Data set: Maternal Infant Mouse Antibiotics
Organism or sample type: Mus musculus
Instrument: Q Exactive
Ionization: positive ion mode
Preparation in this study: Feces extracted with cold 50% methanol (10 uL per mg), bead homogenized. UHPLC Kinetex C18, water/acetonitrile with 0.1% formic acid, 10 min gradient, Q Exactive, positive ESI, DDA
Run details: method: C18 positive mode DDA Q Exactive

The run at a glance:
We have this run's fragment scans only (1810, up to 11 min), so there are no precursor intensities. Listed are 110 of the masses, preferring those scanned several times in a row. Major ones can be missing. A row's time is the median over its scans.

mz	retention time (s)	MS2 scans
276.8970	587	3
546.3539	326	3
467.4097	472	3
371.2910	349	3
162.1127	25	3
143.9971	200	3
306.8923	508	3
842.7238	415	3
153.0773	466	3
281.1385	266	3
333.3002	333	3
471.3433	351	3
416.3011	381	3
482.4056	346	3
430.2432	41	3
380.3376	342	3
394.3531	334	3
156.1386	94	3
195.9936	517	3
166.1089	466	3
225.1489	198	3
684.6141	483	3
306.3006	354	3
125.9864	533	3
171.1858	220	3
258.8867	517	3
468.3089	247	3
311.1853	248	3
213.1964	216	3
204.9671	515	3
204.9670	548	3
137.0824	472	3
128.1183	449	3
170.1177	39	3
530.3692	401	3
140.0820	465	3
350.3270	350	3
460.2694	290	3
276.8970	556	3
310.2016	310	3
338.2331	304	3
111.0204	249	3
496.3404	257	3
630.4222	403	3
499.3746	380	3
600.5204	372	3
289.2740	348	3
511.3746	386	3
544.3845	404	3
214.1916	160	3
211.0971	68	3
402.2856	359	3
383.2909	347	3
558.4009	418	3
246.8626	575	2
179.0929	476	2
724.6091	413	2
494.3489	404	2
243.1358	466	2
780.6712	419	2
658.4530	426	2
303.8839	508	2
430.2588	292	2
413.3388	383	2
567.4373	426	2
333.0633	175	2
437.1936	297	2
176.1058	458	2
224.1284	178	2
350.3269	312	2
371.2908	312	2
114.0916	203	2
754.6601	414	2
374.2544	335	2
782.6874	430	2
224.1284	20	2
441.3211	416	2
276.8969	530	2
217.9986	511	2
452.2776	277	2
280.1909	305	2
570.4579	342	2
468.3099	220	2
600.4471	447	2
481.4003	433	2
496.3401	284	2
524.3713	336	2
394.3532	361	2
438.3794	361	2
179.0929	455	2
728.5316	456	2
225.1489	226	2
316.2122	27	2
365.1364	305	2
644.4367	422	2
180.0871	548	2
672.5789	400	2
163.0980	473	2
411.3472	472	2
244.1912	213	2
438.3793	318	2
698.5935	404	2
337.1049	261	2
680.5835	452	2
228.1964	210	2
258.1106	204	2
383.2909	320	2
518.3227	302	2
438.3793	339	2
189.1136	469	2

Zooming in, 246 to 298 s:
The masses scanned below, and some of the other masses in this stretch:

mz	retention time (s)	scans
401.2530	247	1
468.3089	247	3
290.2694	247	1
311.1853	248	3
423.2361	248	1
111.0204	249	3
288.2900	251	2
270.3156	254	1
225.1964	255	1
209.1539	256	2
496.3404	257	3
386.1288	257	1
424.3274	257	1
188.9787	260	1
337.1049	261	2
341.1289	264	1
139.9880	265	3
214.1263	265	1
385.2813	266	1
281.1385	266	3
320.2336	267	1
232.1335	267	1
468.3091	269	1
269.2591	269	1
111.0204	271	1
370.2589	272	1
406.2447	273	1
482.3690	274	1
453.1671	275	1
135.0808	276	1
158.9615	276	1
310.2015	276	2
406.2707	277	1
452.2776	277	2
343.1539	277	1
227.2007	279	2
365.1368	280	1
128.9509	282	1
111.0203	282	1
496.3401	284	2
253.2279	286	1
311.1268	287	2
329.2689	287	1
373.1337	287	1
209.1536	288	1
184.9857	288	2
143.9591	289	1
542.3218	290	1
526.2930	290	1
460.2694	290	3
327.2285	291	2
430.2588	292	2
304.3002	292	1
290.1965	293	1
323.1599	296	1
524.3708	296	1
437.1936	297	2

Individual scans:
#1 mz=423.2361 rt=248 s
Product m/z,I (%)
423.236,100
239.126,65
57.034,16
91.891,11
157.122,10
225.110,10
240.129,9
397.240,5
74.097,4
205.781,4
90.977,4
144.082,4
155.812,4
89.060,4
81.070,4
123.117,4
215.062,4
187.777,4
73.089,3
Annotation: Tentatively Bonactin, CCC(O)CC1CCC(C(C)C(=O)OC(C)CC2CCC(C(C)C(=O)O)O2)O1 (C21H36O7, [M+Na]+).
Chance of each structure for C21H36O7 [M+Na]+: Bonactin, CCC(O)CC1CCC(C(C)C(=O)OC(C)CC2CCC(C(C)C(=O)O)O2)O1: 0.68; homononactyl nonactate, CCC(CC1CCC(C(C)C(=O)O)O1)OC(=O)C(C)C1CCC(CC(C)O)O1: 0.08; COC(=O)C(C)C1CCC(CC(C)OC(=O)C(C)C2CCC(CC(C)O)O2)O1 (in silico): 0.04; other: 0.20
Assigned peaks: m/z 57.034 C3H5O+; m/z 81.070 C6H9+; m/z 89.060 C4H9O2+; m/z 123.117 C9H15+; m/z 157.122 C9H17O2+; m/z 225.110 C10H18NaO4+; m/z 239.126 C11H20NaO4+; m/z 423.236 precursor

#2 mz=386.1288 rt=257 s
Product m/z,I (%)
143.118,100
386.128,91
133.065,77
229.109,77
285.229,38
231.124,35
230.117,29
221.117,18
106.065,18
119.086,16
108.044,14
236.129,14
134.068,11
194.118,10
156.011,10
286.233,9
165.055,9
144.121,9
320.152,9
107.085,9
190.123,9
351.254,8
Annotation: Ion C18H20N5O3S+, likely [M+H]+ of C18H19N5O3S; structure open. Class: Benzene and substituted derivatives.
Assigned peaks: m/z 106.065 C7H8N+; m/z 107.085 C8H11+; m/z 108.044 C6H6NO+; m/z 119.086 C9H11+; m/z 133.065 C9H9O+; m/z 156.011 C6H6NO2S+; m/z 165.055 C9H9O3+; m/z 190.123 C12H16NO+; m/z 194.118 C11H16NO2+; m/z 221.117 C13H17O3+; m/z 229.109 C12H13N4O+; m/z 230.117 C14H16NO2+; m/z 231.124 C12H15N4O+; m/z 320.152 C18H18N5O+ (H2O2S lost); m/z 386.128 precursor

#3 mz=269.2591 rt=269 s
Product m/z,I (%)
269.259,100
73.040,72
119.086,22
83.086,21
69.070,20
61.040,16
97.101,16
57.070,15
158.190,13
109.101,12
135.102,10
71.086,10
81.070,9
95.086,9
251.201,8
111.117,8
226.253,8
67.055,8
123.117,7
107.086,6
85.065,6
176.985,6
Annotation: Ion C16H33N2O+, likely [M+H]+ of C16H32N2O; structure open.
Assigned peaks: m/z 57.070 C4H9+; m/z 67.055 C5H7+; m/z 69.070 C5H9+; m/z 71.086 C5H11+; m/z 73.040 C2H5N2O+; m/z 81.070 C6H9+; m/z 83.086 C6H11+; m/z 85.065 C5H9O+; m/z 95.086 C7H11+; m/z 97.101 C7H13+; m/z 107.086 C8H11+; m/z 109.101 C8H13+; m/z 111.117 C8H15+; m/z 119.086 C9H11+; m/z 123.117 C9H15+; m/z 158.190 C10H24N+; m/z 226.253 C15H32N+ (HNCO lost); m/z 269.259 precursor

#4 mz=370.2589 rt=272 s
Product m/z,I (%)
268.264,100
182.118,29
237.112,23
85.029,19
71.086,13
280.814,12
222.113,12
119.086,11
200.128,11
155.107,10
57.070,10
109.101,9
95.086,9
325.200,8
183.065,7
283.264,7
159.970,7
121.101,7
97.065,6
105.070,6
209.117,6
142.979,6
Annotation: Ion formula probably C20H36NO5+.
Assigned peaks: m/z 57.070 C4H9+; m/z 71.086 C5H11+; m/z 85.029 C4H5O2+; m/z 95.086 C7H11+; m/z 97.065 C6H9O+; m/z 105.070 C8H9+; m/z 109.101 C8H13+; m/z 119.086 C9H11+; m/z 121.101 C9H13+; m/z 155.107 C9H15O2+; m/z 182.118 C10H16NO2+; m/z 183.065 C9H11O4+; m/z 200.128 C10H18NO3+; m/z 209.117 C12H17O3+; m/z 268.264 C17H34NO+; m/z 283.264 C18H35O2+ (C2HNO3 lost); m/z 325.200 C18H29O5+ (C2H7N lost)

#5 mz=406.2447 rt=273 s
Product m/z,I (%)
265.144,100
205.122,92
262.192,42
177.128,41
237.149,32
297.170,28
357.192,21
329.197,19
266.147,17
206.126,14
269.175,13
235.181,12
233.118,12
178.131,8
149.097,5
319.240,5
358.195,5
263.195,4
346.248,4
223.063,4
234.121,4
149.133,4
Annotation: Ion C19H36NO8+, likely [M+NH4]+ of C19H32O8; structure open.

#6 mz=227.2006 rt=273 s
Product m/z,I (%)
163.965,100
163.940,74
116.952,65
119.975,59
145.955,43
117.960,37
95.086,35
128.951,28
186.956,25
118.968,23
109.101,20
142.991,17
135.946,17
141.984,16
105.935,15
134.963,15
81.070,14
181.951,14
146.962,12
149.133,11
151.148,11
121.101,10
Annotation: Ion C14H27O2+, likely [M+H]+ of C14H26O2; structure open. Some main peaks are unassigned, so the spectrum may be mixed.

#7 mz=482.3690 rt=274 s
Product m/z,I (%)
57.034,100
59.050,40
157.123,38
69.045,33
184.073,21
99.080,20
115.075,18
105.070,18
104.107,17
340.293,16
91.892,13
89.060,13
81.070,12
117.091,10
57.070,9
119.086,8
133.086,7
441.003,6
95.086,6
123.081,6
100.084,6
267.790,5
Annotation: Ion formula probably C24H52NO8+. This ion alone may not settle the call.
Assigned peaks: m/z 57.034 C3H5O+; m/z 57.070 C4H9+; m/z 59.050 C3H7O+; m/z 81.070 C6H9+; m/z 89.060 C4H9O2+; m/z 95.086 C7H11+; m/z 99.080 C6H11O+; m/z 104.107 C5H14NO+; m/z 105.070 C8H9+; m/z 115.075 C6H11O2+; m/z 117.091 C6H13O2+; m/z 119.086 C9H11+; m/z 123.081 C8H11O+; m/z 133.086 C6H13O3+; m/z 157.123 C9H17O2+

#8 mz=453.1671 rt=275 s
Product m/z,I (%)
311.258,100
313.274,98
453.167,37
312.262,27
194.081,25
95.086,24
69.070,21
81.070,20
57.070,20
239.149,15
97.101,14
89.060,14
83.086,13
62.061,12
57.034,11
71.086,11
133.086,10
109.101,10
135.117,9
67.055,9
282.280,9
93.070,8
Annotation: By mass alone: 135.117 C10H15+, 133.086 C6H13O3+, 109.101 C8H13+, 97.101 C7H13+, 95.086 C7H11+, 93.070 C7H9+, 89.060 C4H9O2+, 83.086 C6H11+, 81.070 C6H9+, 71.086 C5H11+, 69.070 C5H9+, 67.055 C5H7+, 62.061 C2H8NO+, 57.070 C4H9+, 57.034 C3H5O+.

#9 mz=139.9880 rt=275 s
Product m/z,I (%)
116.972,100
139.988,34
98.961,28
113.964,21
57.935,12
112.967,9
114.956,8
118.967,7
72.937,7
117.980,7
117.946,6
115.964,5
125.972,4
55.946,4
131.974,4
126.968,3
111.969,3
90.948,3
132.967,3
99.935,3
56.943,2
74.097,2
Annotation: Likely inorganic or metal-containing ion.

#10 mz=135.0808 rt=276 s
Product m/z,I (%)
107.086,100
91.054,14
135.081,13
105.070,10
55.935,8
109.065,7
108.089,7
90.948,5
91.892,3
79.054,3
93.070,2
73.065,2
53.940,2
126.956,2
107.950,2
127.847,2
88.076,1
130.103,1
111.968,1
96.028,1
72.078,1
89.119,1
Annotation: Ion C9H11O+, likely [M+H]+ of C9H10O; structure open. Class: Benzene and substituted derivatives.
Chance of each structure for C9H10O [M+H]+: 3,4-Dimethylbenzaldehyde, Cc1ccc(C=O)cc1C: 0.15; 2,4-Dimethylbenzaldehyde, Cc1ccc(C=O)c(C)c1: 0.07; 3,5-Dimethylbenzaldehyde, Cc1cc(C)cc(C=O)c1: 0.04; other: 0.74
Assigned peaks: m/z 91.054 C7H7+ (C2H4O lost); m/z 105.070 C8H9+ (CH2O lost); m/z 107.086 C8H11+ (CO lost); m/z 109.065 C7H9O+ (C2H2 lost); m/z 135.081 precursor

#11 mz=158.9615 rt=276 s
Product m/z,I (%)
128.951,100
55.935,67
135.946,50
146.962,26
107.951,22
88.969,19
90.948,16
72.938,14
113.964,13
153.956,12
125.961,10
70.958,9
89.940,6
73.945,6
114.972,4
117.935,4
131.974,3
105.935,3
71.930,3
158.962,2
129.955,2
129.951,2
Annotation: Likely salt cluster ion.

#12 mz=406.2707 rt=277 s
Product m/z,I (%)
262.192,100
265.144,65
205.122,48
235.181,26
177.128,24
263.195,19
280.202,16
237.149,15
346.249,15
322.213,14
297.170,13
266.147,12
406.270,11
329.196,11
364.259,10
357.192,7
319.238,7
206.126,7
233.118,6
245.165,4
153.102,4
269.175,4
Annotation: Mass differences fit C2H2O to 364.259, C2H4O2 to 346.249. Candidate ion formulas, none certain: C22H36N3O4+ 0.67. If right, neutral C22H35N3O4, [M+H]+. Under C22H36N3O4+: fragments: 364.259 C20H34N3O3+, 346.249 C20H32N3O2+, 322.213 C17H28N3O3+, 319.238 C19H31N2O2+, 280.202 C15H26N3O2+, 265.144 C15H21O4+, 262.192 C15H24N3O+, 245.165 C15H21N2O+, 237.149 C14H21O3+, 235.181 C14H23N2O+, 233.118 C14H17O3+, 205.122 C13H17O2+, 177.128 C12H17O+.

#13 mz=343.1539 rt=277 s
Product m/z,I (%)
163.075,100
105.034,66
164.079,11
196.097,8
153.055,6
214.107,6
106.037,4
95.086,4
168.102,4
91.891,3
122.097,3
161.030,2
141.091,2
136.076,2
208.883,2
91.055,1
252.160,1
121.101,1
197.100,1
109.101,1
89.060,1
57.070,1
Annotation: Likely Di(propylene glycol) dibenzoate, CC(COCC(C)OC(=O)c1ccccc1)OC(=O)c1ccccc1 or a close isomer (C20H22O5, [M+H]+). Class: Benzene and substituted derivatives.
Chance of each structure for C20H22O5 [M+H]+: Di(propylene glycol) dibenzoate, CC(COCC(C)OC(=O)c1ccccc1)OC(=O)c1ccccc1: 0.48; 2-(2-benzoyloxypropoxy)propyl benzoate, CC(COC(=O)c1ccccc1)OCC(C)OC(=O)c1ccccc1: 0.16; 3-(3-benzoyloxypropoxy)propyl benzoate, O=C(OCCCOCCCOC(=O)c1ccccc1)c1ccccc1: 0.05; 2-(1-benzoyloxypropan-2-yloxy)propyl benzoate, CC(COC(=O)c1ccccc1)OC(C)COC(=O)c1ccccc1: 0.05; other: 0.26
Assigned peaks: m/z 105.034 C7H5O+; m/z 153.055 C8H9O3+; m/z 163.075 C10H11O2+

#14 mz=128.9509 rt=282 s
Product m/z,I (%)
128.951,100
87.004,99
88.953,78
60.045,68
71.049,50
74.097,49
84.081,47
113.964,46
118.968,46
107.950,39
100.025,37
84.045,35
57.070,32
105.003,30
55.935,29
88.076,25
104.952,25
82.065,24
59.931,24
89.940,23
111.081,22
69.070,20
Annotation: Not annotated.

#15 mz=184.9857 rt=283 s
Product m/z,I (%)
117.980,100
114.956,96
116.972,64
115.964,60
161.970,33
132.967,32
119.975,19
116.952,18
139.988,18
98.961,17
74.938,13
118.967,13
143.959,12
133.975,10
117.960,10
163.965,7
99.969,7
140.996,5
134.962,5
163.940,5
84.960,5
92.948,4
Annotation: Likely inorganic or metal-containing ion.

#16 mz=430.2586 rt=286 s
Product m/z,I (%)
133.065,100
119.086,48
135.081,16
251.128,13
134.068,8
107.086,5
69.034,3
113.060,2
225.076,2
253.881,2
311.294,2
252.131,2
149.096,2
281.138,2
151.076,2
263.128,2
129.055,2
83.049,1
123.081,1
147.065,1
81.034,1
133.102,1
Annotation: Candidate ion formulas, none certain: C25H36NO5+ 0.71. Under C25H36NO5+: assigned product ions: 251.128 C14H19O4+, 135.081 C9H11O+, 133.065 C9H9O+, 119.086 C9H11+, 107.086 C8H11+.

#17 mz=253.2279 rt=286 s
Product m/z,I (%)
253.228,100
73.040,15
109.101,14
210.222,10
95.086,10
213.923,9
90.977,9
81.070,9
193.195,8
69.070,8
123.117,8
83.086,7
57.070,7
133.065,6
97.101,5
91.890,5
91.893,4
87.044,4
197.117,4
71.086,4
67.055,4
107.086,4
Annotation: Ion formula probably C15H29N2O+. This scan alone may not settle the call.
Assigned peaks: m/z 57.070 C4H9+; m/z 67.055 C5H7+; m/z 69.070 C5H9+; m/z 71.086 C5H11+; m/z 73.040 C2H5N2O+; m/z 81.070 C6H9+; m/z 83.086 C6H11+; m/z 95.086 C7H11+; m/z 97.101 C7H13+; m/z 107.086 C8H11+; m/z 109.101 C8H13+; m/z 123.117 C9H15+; m/z 133.065 C9H9O+; m/z 193.195 C14H25+ (CH4N2O lost); m/z 210.222 C14H28N+ (HNCO lost); m/z 253.228 precursor

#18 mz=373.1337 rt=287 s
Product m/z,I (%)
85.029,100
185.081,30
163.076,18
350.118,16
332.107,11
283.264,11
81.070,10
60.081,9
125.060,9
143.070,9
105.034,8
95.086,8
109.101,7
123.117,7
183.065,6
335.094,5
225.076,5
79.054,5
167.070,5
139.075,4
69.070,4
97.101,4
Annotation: By mass alone: 143.070 C7H11O3+, 125.060 C7H9O2+, 123.117 C9H15+, 109.101 C8H13+, 95.086 C7H11+, 85.029 C4H5O2+, 81.070 C6H9+, 60.081 C3H10N+. Often a marker: 85.029 (the acylcarnitine marker); isomers are possible. Candidate ion formulas, none certain: C13H25O12+ 0.13.

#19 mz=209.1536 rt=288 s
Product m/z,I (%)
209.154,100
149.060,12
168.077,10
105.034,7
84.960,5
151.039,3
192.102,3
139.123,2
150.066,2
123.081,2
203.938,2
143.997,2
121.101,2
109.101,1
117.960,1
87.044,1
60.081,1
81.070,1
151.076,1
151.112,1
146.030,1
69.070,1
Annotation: Ion formula probably C13H21O2+. This scan alone may not settle the call.

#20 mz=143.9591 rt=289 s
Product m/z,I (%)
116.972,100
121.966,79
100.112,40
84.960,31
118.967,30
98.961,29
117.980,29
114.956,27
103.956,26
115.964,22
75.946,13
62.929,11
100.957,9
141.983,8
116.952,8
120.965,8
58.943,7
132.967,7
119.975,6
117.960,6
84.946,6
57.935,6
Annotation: Likely inorganic or metal-containing ion.

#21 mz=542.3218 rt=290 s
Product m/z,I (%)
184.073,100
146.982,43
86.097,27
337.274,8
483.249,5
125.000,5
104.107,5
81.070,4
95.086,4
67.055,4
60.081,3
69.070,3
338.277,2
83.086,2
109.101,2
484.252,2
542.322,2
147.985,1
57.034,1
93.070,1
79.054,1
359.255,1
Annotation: Ion formula probably C26H50NNaO7P+. Class: Glycerophospholipids.
Assigned peaks: m/z 86.097 C5H12N+; m/z 104.107 C5H14NO+; m/z 146.982 C2H5NaO4P+; m/z 337.274 C21H37O3+; m/z 483.249 C23H41NaO7P+ (C3H9N lost); m/z 542.322 precursor

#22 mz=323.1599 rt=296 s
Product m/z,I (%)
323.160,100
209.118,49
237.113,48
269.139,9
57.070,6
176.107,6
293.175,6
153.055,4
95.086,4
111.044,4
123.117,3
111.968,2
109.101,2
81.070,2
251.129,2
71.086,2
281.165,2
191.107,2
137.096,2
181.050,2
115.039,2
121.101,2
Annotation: Ion formula probably C16H23N2O5+. This spectrum alone may not be enough to confirm it.
Assigned peaks: m/z 57.070 C4H9+; m/z 71.086 C5H11+; m/z 81.070 C6H9+; m/z 95.086 C7H11+; m/z 109.101 C8H13+; m/z 111.044 C6H7O2+; m/z 123.117 C9H15+; m/z 153.055 C8H9O3+; m/z 176.107 C11H14NO+; m/z 209.118 C12H17O3+; m/z 237.113 C13H17O4+ (C3H6N2O lost); m/z 251.129 C14H19O4+ (C2H4N2O lost); m/z 269.139 C14H21O5+ (C2H2N2 lost); m/z 323.160 precursor

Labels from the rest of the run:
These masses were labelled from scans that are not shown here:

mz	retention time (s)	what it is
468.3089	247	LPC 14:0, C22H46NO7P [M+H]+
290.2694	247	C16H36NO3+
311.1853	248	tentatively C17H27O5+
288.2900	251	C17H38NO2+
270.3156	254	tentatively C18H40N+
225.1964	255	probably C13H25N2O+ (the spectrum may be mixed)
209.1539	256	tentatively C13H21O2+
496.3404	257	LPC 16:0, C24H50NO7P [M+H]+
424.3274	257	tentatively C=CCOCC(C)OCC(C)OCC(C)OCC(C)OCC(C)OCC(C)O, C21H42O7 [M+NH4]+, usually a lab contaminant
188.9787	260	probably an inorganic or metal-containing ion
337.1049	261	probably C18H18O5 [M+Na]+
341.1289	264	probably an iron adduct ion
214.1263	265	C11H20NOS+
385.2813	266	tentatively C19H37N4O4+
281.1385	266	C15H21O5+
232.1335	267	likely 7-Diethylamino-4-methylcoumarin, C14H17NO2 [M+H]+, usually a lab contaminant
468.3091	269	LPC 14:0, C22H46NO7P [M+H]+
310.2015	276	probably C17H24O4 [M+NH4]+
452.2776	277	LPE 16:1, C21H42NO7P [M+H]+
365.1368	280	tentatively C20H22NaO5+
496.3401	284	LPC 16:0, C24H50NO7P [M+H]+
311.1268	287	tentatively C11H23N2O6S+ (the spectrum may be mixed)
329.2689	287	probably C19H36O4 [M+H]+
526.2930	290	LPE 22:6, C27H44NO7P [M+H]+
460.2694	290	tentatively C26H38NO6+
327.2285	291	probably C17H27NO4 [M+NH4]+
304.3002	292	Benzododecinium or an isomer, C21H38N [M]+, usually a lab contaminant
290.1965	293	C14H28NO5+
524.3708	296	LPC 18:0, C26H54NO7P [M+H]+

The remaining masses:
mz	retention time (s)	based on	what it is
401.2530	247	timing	probably [M+H]+ of the molecule that gives 423.2361 (tentatively Bonactin)
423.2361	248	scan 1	tentatively Bonactin, C21H36O7 [M+Na]+
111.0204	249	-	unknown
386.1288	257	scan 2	probably C18H19N5O3S [M+H]+
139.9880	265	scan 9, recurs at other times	probably an inorganic or metal-containing ion (perhaps background, or a peak's tail)
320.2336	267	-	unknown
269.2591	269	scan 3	probably C16H32N2O [M+H]+
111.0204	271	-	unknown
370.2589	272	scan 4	tentatively C20H36NO5+
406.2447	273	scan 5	probably C19H32O8 [M+NH4]+
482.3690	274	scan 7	tentatively C24H52NO8+
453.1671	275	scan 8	unknown
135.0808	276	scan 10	probably C9H10O [M+H]+
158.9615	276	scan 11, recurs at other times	probably a salt cluster ion (perhaps background, or a peak's tail)
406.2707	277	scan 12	unknown
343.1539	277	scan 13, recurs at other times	likely Di(propylene glycol) dibenzoate or an isomer, C20H22O5 [M+H]+, usually a lab contaminant (perhaps background, or a peak's tail)
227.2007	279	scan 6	probably C14H26O2 [M+H]+ (the spectrum may be mixed)
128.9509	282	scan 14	unknown
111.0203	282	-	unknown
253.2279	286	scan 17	tentatively C15H29N2O+
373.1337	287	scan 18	unknown
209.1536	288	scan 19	tentatively C13H21O2+
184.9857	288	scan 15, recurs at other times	probably an inorganic or metal-containing ion (perhaps background, or a peak's tail)
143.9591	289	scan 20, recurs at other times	probably an inorganic or metal-containing ion (perhaps background, or a peak's tail)
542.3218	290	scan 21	tentatively C26H50NNaO7P+
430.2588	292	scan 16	unknown
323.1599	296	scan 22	tentatively C16H23N2O5+
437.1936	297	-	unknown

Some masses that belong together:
- At 248 s, 2 masses probably come from one molecule, tentatively Bonactin (C21H36O7): 423.2361 [M+Na]+ and 401.2530 [M+H]+.